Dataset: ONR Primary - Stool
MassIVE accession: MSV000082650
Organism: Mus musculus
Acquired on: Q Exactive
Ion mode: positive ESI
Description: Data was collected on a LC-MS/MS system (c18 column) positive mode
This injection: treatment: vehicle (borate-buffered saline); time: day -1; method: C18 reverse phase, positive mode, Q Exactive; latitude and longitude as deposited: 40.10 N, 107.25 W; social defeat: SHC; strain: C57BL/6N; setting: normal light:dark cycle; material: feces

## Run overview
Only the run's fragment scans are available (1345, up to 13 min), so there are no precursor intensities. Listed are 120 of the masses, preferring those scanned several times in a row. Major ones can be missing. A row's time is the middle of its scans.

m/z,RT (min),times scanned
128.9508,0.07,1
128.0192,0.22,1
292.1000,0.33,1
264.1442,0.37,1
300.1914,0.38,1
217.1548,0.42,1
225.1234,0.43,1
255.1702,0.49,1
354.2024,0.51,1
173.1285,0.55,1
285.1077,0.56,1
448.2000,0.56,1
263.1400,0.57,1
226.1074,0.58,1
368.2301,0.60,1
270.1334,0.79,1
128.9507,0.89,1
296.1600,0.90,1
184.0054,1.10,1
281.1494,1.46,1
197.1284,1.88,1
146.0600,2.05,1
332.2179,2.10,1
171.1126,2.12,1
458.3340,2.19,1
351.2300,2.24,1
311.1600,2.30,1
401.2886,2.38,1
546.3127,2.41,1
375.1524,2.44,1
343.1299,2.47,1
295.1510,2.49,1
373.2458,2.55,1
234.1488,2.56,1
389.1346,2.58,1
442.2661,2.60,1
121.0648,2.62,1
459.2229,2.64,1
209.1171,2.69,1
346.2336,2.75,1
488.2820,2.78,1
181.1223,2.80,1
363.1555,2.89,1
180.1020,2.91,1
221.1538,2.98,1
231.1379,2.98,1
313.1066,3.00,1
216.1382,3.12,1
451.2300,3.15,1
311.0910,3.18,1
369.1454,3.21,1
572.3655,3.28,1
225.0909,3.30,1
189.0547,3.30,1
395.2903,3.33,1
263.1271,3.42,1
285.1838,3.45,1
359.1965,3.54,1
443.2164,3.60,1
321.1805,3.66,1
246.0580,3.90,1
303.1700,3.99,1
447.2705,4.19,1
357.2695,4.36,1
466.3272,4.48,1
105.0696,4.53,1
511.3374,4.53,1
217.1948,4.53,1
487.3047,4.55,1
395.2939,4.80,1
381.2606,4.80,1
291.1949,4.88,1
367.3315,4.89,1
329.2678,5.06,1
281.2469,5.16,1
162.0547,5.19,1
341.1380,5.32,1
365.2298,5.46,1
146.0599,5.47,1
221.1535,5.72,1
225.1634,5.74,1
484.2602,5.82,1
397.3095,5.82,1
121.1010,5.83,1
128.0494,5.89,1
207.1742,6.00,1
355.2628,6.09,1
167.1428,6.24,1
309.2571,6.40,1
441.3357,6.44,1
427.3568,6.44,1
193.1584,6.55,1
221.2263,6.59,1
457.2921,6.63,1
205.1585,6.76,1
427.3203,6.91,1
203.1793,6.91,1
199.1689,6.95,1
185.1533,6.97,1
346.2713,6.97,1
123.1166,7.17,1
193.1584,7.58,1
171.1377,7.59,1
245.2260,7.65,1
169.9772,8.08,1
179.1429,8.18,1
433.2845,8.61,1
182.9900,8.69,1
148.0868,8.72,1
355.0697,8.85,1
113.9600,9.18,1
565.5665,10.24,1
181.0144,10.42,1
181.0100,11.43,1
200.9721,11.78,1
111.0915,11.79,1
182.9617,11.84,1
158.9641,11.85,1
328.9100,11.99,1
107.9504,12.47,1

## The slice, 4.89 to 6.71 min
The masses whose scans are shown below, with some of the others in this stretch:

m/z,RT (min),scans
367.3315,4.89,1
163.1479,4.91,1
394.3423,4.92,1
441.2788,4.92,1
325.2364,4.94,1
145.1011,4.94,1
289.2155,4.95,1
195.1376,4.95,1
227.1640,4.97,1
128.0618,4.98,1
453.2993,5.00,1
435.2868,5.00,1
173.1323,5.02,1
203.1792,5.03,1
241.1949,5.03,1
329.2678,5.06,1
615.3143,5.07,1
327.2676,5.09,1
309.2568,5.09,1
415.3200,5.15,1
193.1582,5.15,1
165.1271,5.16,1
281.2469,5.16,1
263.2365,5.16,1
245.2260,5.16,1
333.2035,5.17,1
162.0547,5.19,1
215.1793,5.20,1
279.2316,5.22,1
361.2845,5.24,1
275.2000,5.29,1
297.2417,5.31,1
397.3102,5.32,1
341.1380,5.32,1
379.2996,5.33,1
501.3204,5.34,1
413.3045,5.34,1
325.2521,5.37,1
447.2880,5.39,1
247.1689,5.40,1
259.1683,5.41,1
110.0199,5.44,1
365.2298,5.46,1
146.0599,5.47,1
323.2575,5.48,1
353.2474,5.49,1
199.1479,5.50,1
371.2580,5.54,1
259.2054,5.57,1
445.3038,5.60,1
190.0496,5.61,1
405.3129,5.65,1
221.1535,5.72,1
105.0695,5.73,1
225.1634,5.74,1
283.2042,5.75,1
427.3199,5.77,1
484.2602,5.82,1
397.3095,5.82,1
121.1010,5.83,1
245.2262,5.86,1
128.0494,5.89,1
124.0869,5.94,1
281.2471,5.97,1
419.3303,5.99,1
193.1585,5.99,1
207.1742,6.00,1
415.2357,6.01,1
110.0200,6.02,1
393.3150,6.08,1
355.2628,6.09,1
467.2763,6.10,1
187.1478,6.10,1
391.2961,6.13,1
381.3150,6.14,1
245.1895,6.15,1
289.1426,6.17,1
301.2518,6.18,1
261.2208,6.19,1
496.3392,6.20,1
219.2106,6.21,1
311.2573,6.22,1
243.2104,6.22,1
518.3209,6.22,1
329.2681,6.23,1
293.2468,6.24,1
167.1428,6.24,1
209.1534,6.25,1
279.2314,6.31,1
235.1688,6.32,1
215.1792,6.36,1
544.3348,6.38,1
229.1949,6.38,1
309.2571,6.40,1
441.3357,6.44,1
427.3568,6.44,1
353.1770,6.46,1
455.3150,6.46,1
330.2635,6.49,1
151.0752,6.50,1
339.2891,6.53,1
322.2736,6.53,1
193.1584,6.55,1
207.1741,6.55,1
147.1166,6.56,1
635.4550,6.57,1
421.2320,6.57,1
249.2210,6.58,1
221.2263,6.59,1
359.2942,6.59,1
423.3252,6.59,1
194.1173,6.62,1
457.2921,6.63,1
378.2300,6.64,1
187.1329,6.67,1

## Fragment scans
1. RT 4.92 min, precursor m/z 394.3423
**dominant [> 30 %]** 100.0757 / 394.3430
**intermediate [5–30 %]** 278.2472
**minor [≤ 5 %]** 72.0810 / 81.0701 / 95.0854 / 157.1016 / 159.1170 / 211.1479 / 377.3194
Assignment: C23H44N3O2+; most likely C23H43N3O2 as [M+H]+. No structure assigned. Confidence 0.94.
Possible structures for C23H43N3O2 [M+H]+ (probability):
CCCCCC=CCC=CCCCC(=O)NCCCCNCCCNC(C)=O (in silico): 15%
other: 85%
Fragment ions:
72.0810: C4H10N+
81.0701: C6H9+
95.0854: C7H11+
100.0757: C5H10NO+
159.1170: C12H15+
278.2472: C18H32NO+
394.3430: C23H44N3O2+ precursor

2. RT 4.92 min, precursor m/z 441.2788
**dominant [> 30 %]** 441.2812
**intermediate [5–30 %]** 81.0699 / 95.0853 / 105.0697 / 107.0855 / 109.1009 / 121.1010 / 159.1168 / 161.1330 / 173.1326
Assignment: Formula candidates: C31H37O2+, score 0.80. Assuming C31H37O2+: fragments: 173.1326 C13H17+, 161.1330 C12H17+, 159.1168 C12H15+, 121.1010 C9H13+, 109.1009 C8H13+, 107.0855 C8H11+, 105.0697 C8H9+, 95.0853 C7H11+, 81.0699 C6H9+.

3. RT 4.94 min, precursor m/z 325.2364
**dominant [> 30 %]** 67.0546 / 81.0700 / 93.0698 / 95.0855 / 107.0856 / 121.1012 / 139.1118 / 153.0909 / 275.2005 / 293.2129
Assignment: Composition C19H33O4+; not identified further. Confidence 1.00.
Fragment ions:
67.0546: C5H7+
81.0700: C6H9+
93.0698: C7H9+
95.0855: C7H11+
107.0856: C8H11+
121.1012: C9H13+
139.1118: C9H15O+
153.0909: C9H13O2+
275.2005: C18H27O2+

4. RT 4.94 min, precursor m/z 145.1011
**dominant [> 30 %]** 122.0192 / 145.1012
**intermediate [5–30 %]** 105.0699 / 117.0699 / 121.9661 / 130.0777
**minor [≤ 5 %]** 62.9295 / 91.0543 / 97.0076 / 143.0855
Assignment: Composition C11H13+; not identified further. This scan alone may not settle the call.

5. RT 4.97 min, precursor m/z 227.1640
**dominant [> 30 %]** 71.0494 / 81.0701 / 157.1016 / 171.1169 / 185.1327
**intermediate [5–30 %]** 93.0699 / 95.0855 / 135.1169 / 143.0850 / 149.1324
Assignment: Composition C13H23O3+; not identified further. Confidence 0.95.
Fragment ions:
71.0494: C4H7O+
81.0701: C6H9+
93.0699: C7H9+
95.0855: C7H11+
135.1169: C10H15+
143.0850: C11H11+
149.1324: C11H17+
157.1016: C12H13+

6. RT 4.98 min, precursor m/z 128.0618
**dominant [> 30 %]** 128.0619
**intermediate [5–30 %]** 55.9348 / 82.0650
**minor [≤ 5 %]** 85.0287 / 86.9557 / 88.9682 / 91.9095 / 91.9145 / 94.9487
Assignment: Likely inorganic or metal-containing ion. This scan alone may not settle the call. Confidence 0.78.

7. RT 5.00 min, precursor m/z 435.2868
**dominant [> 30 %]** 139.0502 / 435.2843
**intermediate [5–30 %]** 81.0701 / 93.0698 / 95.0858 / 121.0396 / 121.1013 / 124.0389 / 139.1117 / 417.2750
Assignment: C24H39N2O5+; most likely C24H38N2O5 as [M+H]+. No structure assigned. Confidence 0.87.
Fragment ions:
81.0701: C6H9+
93.0698: C7H9+
95.0858: C7H11+
121.0396: C6H5N2O+
121.1013: C9H13+
124.0389: C6H6NO2+
139.0502: C6H7N2O2+
139.1117: C9H15O+
417.2750: C24H37N2O4+
435.2843: C24H39N2O5+ precursor

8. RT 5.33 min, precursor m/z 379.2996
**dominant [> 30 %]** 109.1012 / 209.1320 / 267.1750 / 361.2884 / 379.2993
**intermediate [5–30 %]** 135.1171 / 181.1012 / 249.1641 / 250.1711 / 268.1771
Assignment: Best ion formula, uncertain: C27H39O+. Confidence 0.73.
Fragment ions:
109.1012: C8H13+
135.1171: C10H15+
181.1012: C14H13+
209.1320: C16H17+
249.1641: C19H21+
250.1711: C19H22+•
267.1750: C19H23O+
361.2884: C27H37+
379.2993: C27H39O+ precursor

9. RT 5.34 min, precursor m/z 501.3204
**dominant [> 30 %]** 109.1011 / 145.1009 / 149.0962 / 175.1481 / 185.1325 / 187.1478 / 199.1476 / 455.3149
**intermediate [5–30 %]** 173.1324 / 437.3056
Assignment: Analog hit: ilexgeninA | CC1CCC2(C(=O)O)CCC3(C)C(=CCC4C5(C)CCC(O)C(C)(C(=O)O)C5CCC43C)C2C1(C)O | [M+H]+ | delta -2.0157 | -H2. So [M+H]+ of C30H44O6. Treat the relationship as a lead only.
Fragment ions:
109.1011: C8H13+
145.1009: C11H13+
173.1324: C13H17+
175.1481: C13H19+
185.1325: C14H17+
187.1478: C14H19+
199.1476: C15H19+
437.3056: C29H41O3+

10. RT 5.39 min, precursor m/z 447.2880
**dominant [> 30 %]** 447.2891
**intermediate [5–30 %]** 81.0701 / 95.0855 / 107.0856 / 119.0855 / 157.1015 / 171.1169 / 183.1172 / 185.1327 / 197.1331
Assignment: Best ion formula, uncertain: C30H39O3+. Confidence 0.70.
Fragment ions:
81.0701: C6H9+
95.0855: C7H11+
107.0856: C8H11+
119.0855: C9H11+
157.1015: C12H13+
171.1169: C13H15+
183.1172: C14H15+
185.1327: C14H17+
197.1331: C15H17+
447.2891: C30H39O3+ precursor

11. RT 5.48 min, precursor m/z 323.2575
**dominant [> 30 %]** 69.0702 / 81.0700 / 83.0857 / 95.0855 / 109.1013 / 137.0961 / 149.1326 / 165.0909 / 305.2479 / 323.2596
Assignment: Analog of FA 20:3; mass difference +15.9949, +O. Ion C20H35O3+, neutral C20H34O3. The formula is firmer than the structure.
Fragment ions:
69.0702: C5H9+
81.0700: C6H9+
83.0857: C6H11+
95.0855: C7H11+
109.1013: C8H13+
137.0961: C9H13O+
149.1326: C11H17+
165.0909: C10H13O2+
305.2479: C20H33O2+
323.2596: C20H35O3+ precursor

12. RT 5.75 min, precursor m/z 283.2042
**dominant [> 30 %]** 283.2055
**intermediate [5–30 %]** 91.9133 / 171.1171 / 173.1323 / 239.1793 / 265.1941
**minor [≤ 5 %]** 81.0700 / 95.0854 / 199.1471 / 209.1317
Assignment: Best ion formula, uncertain: C20H27O+. Confidence 0.70.
Fragment ions:
81.0700: C6H9+
95.0854: C7H11+
171.1171: C13H15+
173.1323: C13H17+
209.1317: C16H17+
239.1793: C18H23+
265.1941: C20H25+
283.2055: C20H27O+ precursor

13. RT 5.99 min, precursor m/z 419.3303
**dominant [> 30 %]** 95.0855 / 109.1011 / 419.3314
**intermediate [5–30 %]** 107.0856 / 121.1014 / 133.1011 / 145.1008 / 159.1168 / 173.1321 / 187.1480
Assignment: Best ion formula, uncertain: C30H43O+. Confidence 0.76.
Fragment ions:
95.0855: C7H11+
107.0856: C8H11+
109.1011: C8H13+
121.1014: C9H13+
133.1011: C10H13+
145.1008: C11H13+
159.1168: C12H15+
173.1321: C13H17+
187.1480: C14H19+
419.3314: C30H43O+ precursor

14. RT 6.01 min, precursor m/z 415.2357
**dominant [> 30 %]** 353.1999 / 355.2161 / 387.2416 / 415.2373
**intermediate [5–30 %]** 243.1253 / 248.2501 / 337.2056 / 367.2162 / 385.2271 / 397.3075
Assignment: Losses from the precursor: CO to 387.2416, C2H4O2 to 355.2161.

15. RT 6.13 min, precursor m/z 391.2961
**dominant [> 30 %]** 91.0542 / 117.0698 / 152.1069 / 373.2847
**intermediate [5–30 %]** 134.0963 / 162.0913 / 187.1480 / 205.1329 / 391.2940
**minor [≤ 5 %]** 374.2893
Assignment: C23H39N2O3+; most likely C23H38N2O3 as [M+H]+. No structure assigned. Confidence 0.96. Class: Carboxylic acids and derivatives.
Possible structures for C23H38N2O3 [M+H]+ (probability):
CCCCCCCCCCC(=O)NC(C)C(=O)NC(CO)Cc1ccccc1 (in silico): 16%
other: 84%
Fragment ions:
91.0542: C7H7+
117.0698: C9H9+
134.0963: C9H12N+
152.1069: C9H14NO+
162.0913: C10H12NO+
187.1480: C14H19+
205.1329: C12H17N2O+
373.2847: C23H37N2O2+
391.2940: C23H39N2O3+ precursor

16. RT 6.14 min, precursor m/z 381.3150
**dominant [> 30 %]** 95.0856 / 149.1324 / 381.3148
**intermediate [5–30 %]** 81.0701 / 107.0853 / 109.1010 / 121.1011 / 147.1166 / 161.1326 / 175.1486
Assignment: Composition C27H41O+; not identified further. Confidence 0.99.
Fragment ions:
81.0701: C6H9+
95.0856: C7H11+
107.0853: C8H11+
109.1010: C8H13+
121.1011: C9H13+
147.1166: C11H15+
149.1324: C11H17+
161.1326: C12H17+
175.1486: C13H19+
381.3148: C27H41O+ precursor

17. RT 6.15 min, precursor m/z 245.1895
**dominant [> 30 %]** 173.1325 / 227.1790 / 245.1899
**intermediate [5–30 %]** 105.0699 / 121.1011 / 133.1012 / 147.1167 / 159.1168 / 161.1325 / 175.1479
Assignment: Composition C17H25O+; not identified further. Confidence 0.99.
Possible structures for C17H26O2 [M+H-H2O]+ (probability):
CC1C(=O)CCC2(C)C3=CCCC(O)C3(C)CCC12: 13%
other: 87%
Fragment ions:
105.0699: C8H9+
121.1011: C9H13+
133.1012: C10H13+
147.1167: C11H15+
159.1168: C12H15+
161.1325: C12H17+
173.1325: C13H17+
175.1479: C13H19+
227.1790: C17H23+
245.1899: C17H25O+ precursor

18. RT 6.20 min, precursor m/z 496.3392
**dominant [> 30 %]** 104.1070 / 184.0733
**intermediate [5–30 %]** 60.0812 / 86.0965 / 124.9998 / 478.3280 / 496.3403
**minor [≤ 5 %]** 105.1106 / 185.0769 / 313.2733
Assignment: [M+H]+ of LPC 16:0, C24H50NO7P (rule-based lipid annotation). Branching and the place of the chain on the backbone are not determined.
Fragment ions:
60.0812: C3H10N+
86.0965: C5H12N+
104.1070: C5H14NO+
124.9998: C2H6O4P+
184.0733: C5H15NO4P+
478.3280: C24H49NO6P+
496.3403: C24H51NO7P+ precursor

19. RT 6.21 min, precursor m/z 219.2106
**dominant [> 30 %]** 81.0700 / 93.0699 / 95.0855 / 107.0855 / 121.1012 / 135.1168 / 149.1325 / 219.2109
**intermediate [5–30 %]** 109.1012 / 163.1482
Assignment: Composition C16H27+; not identified further. Confidence 1.00.
Fragment ions:
81.0700: C6H9+
93.0699: C7H9+
95.0855: C7H11+
107.0855: C8H11+
109.1012: C8H13+
121.1012: C9H13+
135.1168: C10H15+
149.1325: C11H17+
163.1482: C12H19+
219.2109: C16H27+ precursor

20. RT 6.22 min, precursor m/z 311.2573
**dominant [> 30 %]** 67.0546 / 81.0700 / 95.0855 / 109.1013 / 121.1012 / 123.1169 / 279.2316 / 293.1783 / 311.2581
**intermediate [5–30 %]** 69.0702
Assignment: Composition C19H35O3+; not identified further. Confidence 1.00.
Fragment ions:
67.0546: C5H7+
69.0702: C5H9+
81.0700: C6H9+
95.0855: C7H11+
109.1013: C8H13+
121.1012: C9H13+
123.1169: C9H15+
279.2316: C18H31O2+
311.2581: C19H35O3+ precursor

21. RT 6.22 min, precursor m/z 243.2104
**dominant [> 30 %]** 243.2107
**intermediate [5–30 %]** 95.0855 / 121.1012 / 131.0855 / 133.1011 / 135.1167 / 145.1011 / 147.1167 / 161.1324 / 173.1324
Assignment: Composition C18H27+; not identified further. Confidence 1.00.
Fragment ions:
95.0855: C7H11+
121.1012: C9H13+
131.0855: C10H11+
133.1011: C10H13+
135.1167: C10H15+
145.1011: C11H13+
147.1167: C11H15+
161.1324: C12H17+
173.1324: C13H17+
243.2107: C18H27+ precursor

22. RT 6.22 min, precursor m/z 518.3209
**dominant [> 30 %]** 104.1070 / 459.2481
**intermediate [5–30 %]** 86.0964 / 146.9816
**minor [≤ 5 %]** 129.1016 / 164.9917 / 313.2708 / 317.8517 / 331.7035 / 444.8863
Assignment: Appears at about the same time as scan 18, and together they fit one molecule, C24H50NO7P, as [M+H]+ there and [M+Na]+ here. LPC 16:0, C24H50NO7P, [M+Na]+ (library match). Belongs to lysophosphatidylcholine.
Fragment ions:
86.0964: C5H12N+
104.1070: C5H14NO+
146.9816: C2H5NaO4P+
459.2481: C21H41NaO7P+

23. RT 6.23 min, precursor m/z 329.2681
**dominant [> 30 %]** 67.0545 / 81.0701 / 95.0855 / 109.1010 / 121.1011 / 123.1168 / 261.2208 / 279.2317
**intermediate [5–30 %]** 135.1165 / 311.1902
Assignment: C19H37O4+; most likely C19H36O4 as [M+H]+. No structure assigned. Confidence 0.85.
Fragment ions:
67.0545: C5H7+
81.0701: C6H9+
95.0855: C7H11+
109.1010: C8H13+
121.1011: C9H13+
123.1168: C9H15+
135.1165: C10H15+
261.2208: C18H29O+
279.2317: C18H31O2+

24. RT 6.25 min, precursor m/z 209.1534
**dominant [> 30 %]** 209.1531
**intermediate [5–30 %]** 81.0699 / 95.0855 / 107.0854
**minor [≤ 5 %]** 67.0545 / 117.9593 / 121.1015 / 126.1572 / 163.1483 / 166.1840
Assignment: Composition C13H21O2+; not identified further. Confidence 0.99.
Possible structures for C13H20O2 [M+H]+ (probability):
Isobornyl acrylate, C=CC(=O)OC1CC2CCC1(C)C2(C)C: 11%
2,10,10-trimethyl-6-oxatricyclo[6.3.0.02,5]undecan-7-one, CC1(C)CC2C(=O)OC3CCC3(C)C2C1: 5%
2,10,10-trimethyl-7-oxatricyclo[6.3.0.02,5]undecan-6-one, CC1(C)CC2OC(=O)C3CCC3(C)C2C1: 3%
other: 81%
Fragment ions:
67.0545: C5H7+
81.0699: C6H9+
95.0855: C7H11+
107.0854: C8H11+
121.1015: C9H13+
163.1483: C12H19+
209.1531: C13H21O2+ precursor

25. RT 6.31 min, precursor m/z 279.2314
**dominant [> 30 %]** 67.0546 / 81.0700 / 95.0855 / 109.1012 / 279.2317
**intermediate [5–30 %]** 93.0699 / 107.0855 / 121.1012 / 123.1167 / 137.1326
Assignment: Composition C18H31O2+; not identified further. Confidence 1.00. Class: Fatty Acyls.
Fragment ions:
67.0546: C5H7+
81.0700: C6H9+
93.0699: C7H9+
95.0855: C7H11+
107.0855: C8H11+
109.1012: C8H13+
121.1012: C9H13+
123.1167: C9H15+
137.1326: C10H17+
279.2317: C18H31O2+ precursor

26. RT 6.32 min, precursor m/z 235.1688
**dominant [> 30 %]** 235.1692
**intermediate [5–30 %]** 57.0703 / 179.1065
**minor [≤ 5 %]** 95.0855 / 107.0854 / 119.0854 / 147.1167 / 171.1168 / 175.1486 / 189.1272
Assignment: Composition C15H23O2+; not identified further. Confidence 1.00.
Fragment ions:
57.0703: C4H9+
95.0855: C7H11+
107.0854: C8H11+
119.0854: C9H11+
147.1167: C11H15+
171.1168: C13H15+
175.1486: C13H19+
179.1065: C11H15O2+
189.1272: C13H17O+
235.1692: C15H23O2+ precursor

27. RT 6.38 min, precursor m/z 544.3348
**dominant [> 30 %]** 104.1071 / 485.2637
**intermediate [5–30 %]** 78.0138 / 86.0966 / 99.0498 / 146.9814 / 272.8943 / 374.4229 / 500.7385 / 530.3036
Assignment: C26H52NNaO7P+; most likely C26H52NO7P as [M+Na]+. No structure assigned. Confidence 0.96. Class: Glycerophospholipids.
Fragment ions:
86.0966: C5H12N+
104.1071: C5H14NO+
146.9814: C2H5NaO4P+
485.2637: C23H43NaO7P+

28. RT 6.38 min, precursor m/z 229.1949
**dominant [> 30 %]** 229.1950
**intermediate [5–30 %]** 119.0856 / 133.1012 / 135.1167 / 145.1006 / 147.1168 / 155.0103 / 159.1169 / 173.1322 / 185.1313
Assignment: Composition C17H25+; not identified further. Confidence 1.00.
Fragment ions:
119.0856: C9H11+
133.1012: C10H13+
135.1167: C10H15+
145.1006: C11H13+
147.1168: C11H15+
159.1169: C12H15+
173.1322: C13H17+
229.1950: C17H25+ precursor

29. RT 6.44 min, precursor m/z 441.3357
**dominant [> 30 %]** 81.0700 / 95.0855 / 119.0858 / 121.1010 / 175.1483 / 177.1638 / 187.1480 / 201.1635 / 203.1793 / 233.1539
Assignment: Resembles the [M+H-2H2O]+ spectrum of Obeticholic acid (CCC1C(O)C2C3CCC(C(C)CCC(=O)O)C3(C)CCC2C2(C)CCC(O)CC12, m/z 385.3101); the precursor differs by +C3H4O. That gives C29H45O3+. Treat the relationship as a lead only.
Fragment ions:
81.0700: C6H9+
95.0855: C7H11+
119.0858: C9H11+
121.1010: C9H13+
175.1483: C13H19+
177.1638: C13H21+
187.1480: C14H19+
201.1635: C15H21+
203.1793: C15H23+
233.1539: C15H21O2+

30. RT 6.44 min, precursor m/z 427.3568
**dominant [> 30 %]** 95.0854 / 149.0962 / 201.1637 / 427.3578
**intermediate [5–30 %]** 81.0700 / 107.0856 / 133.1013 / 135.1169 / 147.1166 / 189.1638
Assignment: Composition C29H47O2+; not identified further. Confidence 0.99.
Possible structures for C29H46O2 [M+H]+ (probability):
Cholesta-3,5-dien-3-ol acetate, CC(=O)OC1=CC2=CCC3C(CCC4(C)C(C(C)CCCC(C)C)CCC34)C2(C)CC1: 26%
other: 74%
Fragment ions:
81.0700: C6H9+
95.0854: C7H11+
107.0856: C8H11+
133.1013: C10H13+
135.1169: C10H15+
147.1166: C11H15+
149.0962: C10H13O+
189.1638: C14H21+
201.1637: C15H21+
427.3578: C29H47O2+ precursor

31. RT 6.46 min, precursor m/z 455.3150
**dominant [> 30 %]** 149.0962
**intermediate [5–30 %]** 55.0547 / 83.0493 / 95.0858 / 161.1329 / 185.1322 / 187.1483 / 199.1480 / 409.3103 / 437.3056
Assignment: Composition C29H43O4+; not identified further. Confidence 0.97.
Fragment ions:
55.0547: C4H7+
83.0493: C5H7O+
95.0858: C7H11+
149.0962: C10H13O+
161.1329: C12H17+
185.1322: C14H17+
187.1483: C14H19+
199.1480: C15H19+
409.3103: C28H41O2+
437.3056: C29H41O3+

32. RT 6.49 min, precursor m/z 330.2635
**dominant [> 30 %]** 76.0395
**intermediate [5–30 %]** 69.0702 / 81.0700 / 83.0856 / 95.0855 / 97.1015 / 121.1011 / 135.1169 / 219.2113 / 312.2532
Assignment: C18H35NO4, seen as [M+H]+. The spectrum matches 3-hydroxyhexadecanoyl glycine, C(=O)(CC(O)CCCCCCCCCCCCC)NCC(=O)O (MSI level 2). The spectrum does not place double bonds or branches. Belongs to Carboxylic acids and derivatives.
Fragment ions:
69.0702: C5H9+
76.0395: C2H6NO2+
81.0700: C6H9+
83.0856: C6H11+
95.0855: C7H11+
97.1015: C7H13+
121.1011: C9H13+
135.1169: C10H15+
219.2113: C16H27+
312.2532: C18H34NO3+

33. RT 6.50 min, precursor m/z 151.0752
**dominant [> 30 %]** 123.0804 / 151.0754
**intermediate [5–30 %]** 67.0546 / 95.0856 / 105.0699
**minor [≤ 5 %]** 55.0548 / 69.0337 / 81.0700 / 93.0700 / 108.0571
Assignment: Level 3: related to the [M+H]+ ion of 4-Methylcatechol, Cc1ccc(O)c(O)c1, with +C2H2 (+26.0157 Da). That gives C9H10O2 ([M+H]+). Probably C2H2 more (two carbons and a double bond); the site is not known. The formula is firmer than the structure.
Fragment ions:
55.0548: C4H7+
67.0546: C5H7+
69.0337: C4H5O+
81.0700: C6H9+
93.0700: C7H9+
95.0856: C7H11+
105.0699: C8H9+
123.0804: C8H11O+
151.0754: C9H11O2+ precursor

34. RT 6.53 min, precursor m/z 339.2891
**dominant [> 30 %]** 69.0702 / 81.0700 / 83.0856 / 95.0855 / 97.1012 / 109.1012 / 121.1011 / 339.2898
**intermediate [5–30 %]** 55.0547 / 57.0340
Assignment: C21H39O3+; most likely C21H40O4 as [M+H-H2O]+. No structure assigned. Confidence 0.98. Class: Glycerolipids.
Fragment ions:
55.0547: C4H7+
57.0340: C3H5O+
69.0702: C5H9+
81.0700: C6H9+
83.0856: C6H11+
95.0855: C7H11+
97.1012: C7H13+
109.1012: C8H13+
121.1011: C9H13+
339.2898: C21H39O3+ precursor

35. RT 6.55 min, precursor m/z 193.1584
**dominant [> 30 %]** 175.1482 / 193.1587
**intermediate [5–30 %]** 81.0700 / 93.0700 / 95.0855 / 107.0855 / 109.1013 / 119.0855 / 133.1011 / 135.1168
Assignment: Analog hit: 12-Hydroxy lauric acid | O=C(O)CCCCCCCCCCCO | [M+H-2H2O]+ | delta +12.0000 | +C. Ion formula C13H21O+.
Fragment ions:
81.0700: C6H9+
93.0700: C7H9+
95.0855: C7H11+
107.0855: C8H11+
109.1013: C8H13+
119.0855: C9H11+
133.1011: C10H13+
135.1168: C10H15+
175.1482: C13H19+
193.1587: C13H21O+ precursor

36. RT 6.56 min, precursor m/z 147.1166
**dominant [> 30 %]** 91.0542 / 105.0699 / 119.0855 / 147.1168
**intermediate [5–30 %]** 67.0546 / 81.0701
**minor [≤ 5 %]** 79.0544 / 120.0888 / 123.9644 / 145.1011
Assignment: Composition C11H15+; not identified further. Confidence 1.00.
Fragment ions:
67.0546: C5H7+
79.0544: C6H7+
81.0701: C6H9+
91.0542: C7H7+
105.0699: C8H9+
119.0855: C9H11+
147.1168: C11H15+ precursor

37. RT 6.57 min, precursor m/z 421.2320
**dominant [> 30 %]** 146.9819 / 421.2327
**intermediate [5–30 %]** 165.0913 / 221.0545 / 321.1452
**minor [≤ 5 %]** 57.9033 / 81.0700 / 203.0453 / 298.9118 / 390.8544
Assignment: C18H39NaO7P+; most likely C18H39O7P as [M+Na]+. No structure assigned. Confidence 0.98. Class: Organic phosphoric acids and derivatives.
Possible structures for C18H39O7P [M+Na]+ (probability):
Tri(butoxyethyl)phosphate, CCCCOCCOP(=O)(OCCOCCCC)OCCOCCCC: 17%
other: 83%
Fragment ions:
81.0700: C6H9+
146.9819: C2H5NaO4P+
165.0913: C10H13O2+
203.0453: C6H13NaO4P+
221.0545: C6H15NaO5P+
421.2327: C18H39NaO7P+ precursor

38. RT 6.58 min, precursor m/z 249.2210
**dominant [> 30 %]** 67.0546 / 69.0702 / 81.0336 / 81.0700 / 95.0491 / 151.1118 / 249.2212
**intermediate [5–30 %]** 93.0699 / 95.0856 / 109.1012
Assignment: Composition C17H29O+; not identified further. Confidence 1.00.
Fragment ions:
67.0546: C5H7+
69.0702: C5H9+
81.0336: C5H5O+
81.0700: C6H9+
93.0699: C7H9+
95.0491: C6H7O+
95.0856: C7H11+
109.1012: C8H13+
151.1118: C10H15O+
249.2212: C17H29O+ precursor

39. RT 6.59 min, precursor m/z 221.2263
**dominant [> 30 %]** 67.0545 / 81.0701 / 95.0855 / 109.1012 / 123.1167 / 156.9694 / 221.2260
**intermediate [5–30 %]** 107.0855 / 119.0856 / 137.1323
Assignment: Composition C16H29+; not identified further. Confidence 0.99.
Fragment ions:
67.0545: C5H7+
81.0701: C6H9+
95.0855: C7H11+
107.0855: C8H11+
109.1012: C8H13+
123.1167: C9H15+
137.1323: C10H17+
221.2260: C16H29+ precursor

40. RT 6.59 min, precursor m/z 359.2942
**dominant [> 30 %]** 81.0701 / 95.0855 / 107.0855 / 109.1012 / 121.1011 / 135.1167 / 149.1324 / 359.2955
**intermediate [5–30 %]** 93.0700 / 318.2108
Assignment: Composition C24H39O2+; not identified further. Confidence 0.99. Class: Steroids and steroid derivatives.
Fragment ions:
81.0701: C6H9+
93.0700: C7H9+
95.0855: C7H11+
107.0855: C8H11+
109.1012: C8H13+
121.1011: C9H13+
135.1167: C10H15+
149.1324: C11H17+
359.2955: C24H39O2+ precursor

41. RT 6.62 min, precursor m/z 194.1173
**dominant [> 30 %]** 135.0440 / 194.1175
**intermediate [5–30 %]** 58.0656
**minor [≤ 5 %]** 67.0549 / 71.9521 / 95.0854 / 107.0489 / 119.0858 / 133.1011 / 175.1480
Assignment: Composition C11H16NO2+; not identified further. Confidence 1.00.
Fragment ions:
58.0656: C3H8N+
95.0854: C7H11+
107.0489: C7H7O+
133.1011: C10H13+
135.0440: C8H7O2+
194.1175: C11H16NO2+ precursor

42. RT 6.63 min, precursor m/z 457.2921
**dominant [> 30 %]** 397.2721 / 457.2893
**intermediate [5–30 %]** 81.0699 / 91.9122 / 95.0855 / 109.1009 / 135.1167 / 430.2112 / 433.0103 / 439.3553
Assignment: Losses from the precursor: C2H4O2 to 397.2721. Fragments with one fitting formula: 135.1167 C10H15+, 109.1009 C8H13+, 95.0855 C7H11+, 81.0699 C6H9+. Formula candidates: C21H46O8P+, score 0.29.

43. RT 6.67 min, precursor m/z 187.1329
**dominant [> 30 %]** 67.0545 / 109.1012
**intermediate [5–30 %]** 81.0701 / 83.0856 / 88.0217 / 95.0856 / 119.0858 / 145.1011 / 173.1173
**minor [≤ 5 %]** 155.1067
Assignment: C10H19O3+; most likely C10H18O3 as [M+H]+. No structure assigned. Confidence 0.98.
Possible structures for C10H18O3 [M+H]+ (probability):
Methyl 9-oxononanoate, COC(=O)CCCCCCCC=O: 33%
other: 67%
Fragment ions:
67.0545: C5H7+
81.0701: C6H9+
83.0856: C6H11+
95.0856: C7H11+
109.1012: C8H13+
119.0858: C9H11+
155.1067: C9H15O2+
173.1173: C9H17O3+

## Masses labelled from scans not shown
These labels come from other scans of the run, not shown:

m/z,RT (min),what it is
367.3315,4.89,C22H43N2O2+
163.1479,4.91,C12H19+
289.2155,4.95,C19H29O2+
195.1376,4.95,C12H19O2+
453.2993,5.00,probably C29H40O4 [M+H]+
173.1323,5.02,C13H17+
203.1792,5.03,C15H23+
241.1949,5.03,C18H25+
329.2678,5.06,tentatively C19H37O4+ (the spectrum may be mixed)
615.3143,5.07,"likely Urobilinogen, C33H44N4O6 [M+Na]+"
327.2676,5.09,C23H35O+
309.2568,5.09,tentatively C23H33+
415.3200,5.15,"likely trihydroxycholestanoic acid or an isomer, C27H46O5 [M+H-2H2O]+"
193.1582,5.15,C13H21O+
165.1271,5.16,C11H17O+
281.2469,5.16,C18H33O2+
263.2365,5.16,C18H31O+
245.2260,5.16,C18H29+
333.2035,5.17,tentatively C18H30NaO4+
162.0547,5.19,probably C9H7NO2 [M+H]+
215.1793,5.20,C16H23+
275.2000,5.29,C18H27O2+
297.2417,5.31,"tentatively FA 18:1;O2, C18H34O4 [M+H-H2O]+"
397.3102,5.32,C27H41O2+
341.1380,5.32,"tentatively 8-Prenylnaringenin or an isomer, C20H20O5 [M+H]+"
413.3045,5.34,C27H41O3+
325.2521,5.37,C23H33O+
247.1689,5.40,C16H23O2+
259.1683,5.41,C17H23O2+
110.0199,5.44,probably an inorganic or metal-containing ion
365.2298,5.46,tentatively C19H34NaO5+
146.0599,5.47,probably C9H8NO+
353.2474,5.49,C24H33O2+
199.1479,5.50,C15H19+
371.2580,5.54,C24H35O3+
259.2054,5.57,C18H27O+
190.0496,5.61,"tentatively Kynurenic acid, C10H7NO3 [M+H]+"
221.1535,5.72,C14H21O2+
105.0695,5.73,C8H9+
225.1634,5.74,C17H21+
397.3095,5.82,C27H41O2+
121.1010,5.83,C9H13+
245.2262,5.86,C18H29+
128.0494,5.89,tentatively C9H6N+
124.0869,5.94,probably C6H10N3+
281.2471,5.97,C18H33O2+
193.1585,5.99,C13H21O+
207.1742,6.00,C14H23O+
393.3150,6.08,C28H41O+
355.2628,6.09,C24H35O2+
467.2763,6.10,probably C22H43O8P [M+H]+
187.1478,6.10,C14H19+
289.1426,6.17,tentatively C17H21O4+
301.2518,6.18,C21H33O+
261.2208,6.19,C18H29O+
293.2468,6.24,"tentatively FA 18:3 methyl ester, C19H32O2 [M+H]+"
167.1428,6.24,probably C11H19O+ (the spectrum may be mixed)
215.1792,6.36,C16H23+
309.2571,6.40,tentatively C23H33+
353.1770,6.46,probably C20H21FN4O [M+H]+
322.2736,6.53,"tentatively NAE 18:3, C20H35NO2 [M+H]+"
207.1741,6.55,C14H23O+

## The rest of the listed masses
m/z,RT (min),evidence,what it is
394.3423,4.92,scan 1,probably C23H43N3O2 [M+H]+
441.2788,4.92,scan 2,unknown
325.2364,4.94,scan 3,C19H33O4+
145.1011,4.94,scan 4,probably C11H13+
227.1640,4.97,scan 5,C13H23O3+
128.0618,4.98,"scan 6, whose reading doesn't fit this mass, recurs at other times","unknown (perhaps background, or a peak's tail)"
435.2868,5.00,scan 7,probably C24H38N2O5 [M+H]+
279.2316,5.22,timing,probably [M+H-2H2O]+ of the molecule that gives 297.2417 (tentatively FA 18:1;O2)
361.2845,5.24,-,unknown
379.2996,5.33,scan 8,tentatively C27H39O+
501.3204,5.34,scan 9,probably C30H44O6 [M+H]+
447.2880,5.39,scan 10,tentatively C30H39O3+
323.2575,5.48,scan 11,C20H35O3+
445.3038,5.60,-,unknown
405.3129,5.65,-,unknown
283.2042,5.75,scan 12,tentatively C20H27O+
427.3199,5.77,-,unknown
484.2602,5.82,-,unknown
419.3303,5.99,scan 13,tentatively C30H43O+
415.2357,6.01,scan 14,unknown
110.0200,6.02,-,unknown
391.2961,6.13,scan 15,probably C23H38N2O3 [M+H]+
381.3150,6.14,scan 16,C27H41O+
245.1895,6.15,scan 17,C17H25O+
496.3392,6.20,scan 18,"LPC 16:0, C24H50NO7P [M+H]+"
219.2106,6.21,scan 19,C16H27+
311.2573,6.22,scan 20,C19H35O3+
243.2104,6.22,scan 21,C18H27+
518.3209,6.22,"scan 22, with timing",probably [M+Na]+ of the molecule that gives 496.3392 (LPC 16:0)
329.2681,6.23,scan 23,probably C19H36O4 [M+H]+
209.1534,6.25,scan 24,C13H21O2+
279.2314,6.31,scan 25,C18H31O2+
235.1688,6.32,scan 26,C15H23O2+
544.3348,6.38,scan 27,probably C26H52NO7P [M+Na]+
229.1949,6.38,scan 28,C17H25+
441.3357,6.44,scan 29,C29H45O3+
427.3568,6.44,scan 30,C29H47O2+
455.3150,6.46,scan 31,C29H43O4+
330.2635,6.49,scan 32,"putatively 3-hydroxyhexadecanoyl glycine or an isomer, C18H35NO4 [M+H]+"
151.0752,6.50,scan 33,probably C9H10O2 [M+H]+
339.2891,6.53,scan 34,probably C21H40O4 [M+H-H2O]+
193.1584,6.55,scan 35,C13H21O+
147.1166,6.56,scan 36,C11H15+
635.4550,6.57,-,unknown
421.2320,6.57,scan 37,probably C18H39O7P [M+Na]+
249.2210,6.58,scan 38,C17H29O+
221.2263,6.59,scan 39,C16H29+
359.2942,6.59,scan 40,C24H39O2+
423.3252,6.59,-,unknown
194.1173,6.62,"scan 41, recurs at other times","C11H16NO2+ (perhaps background, or a peak's tail)"
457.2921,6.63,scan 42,unknown
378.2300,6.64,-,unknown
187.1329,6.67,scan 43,probably C10H18O3 [M+H]+

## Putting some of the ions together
- At 5.31 min, 2 masses probably come from one molecule, tentatively FA 18:1;O2 (C18H34O4): 297.2417 [M+H-H2O]+ and 279.2316 [M+H-2H2O]+.
- At 6.20 min, 2 masses probably come from one molecule, LPC 16:0 (C24H50NO7P): 496.3392 [M+H]+ and 518.3209 [M+Na]+.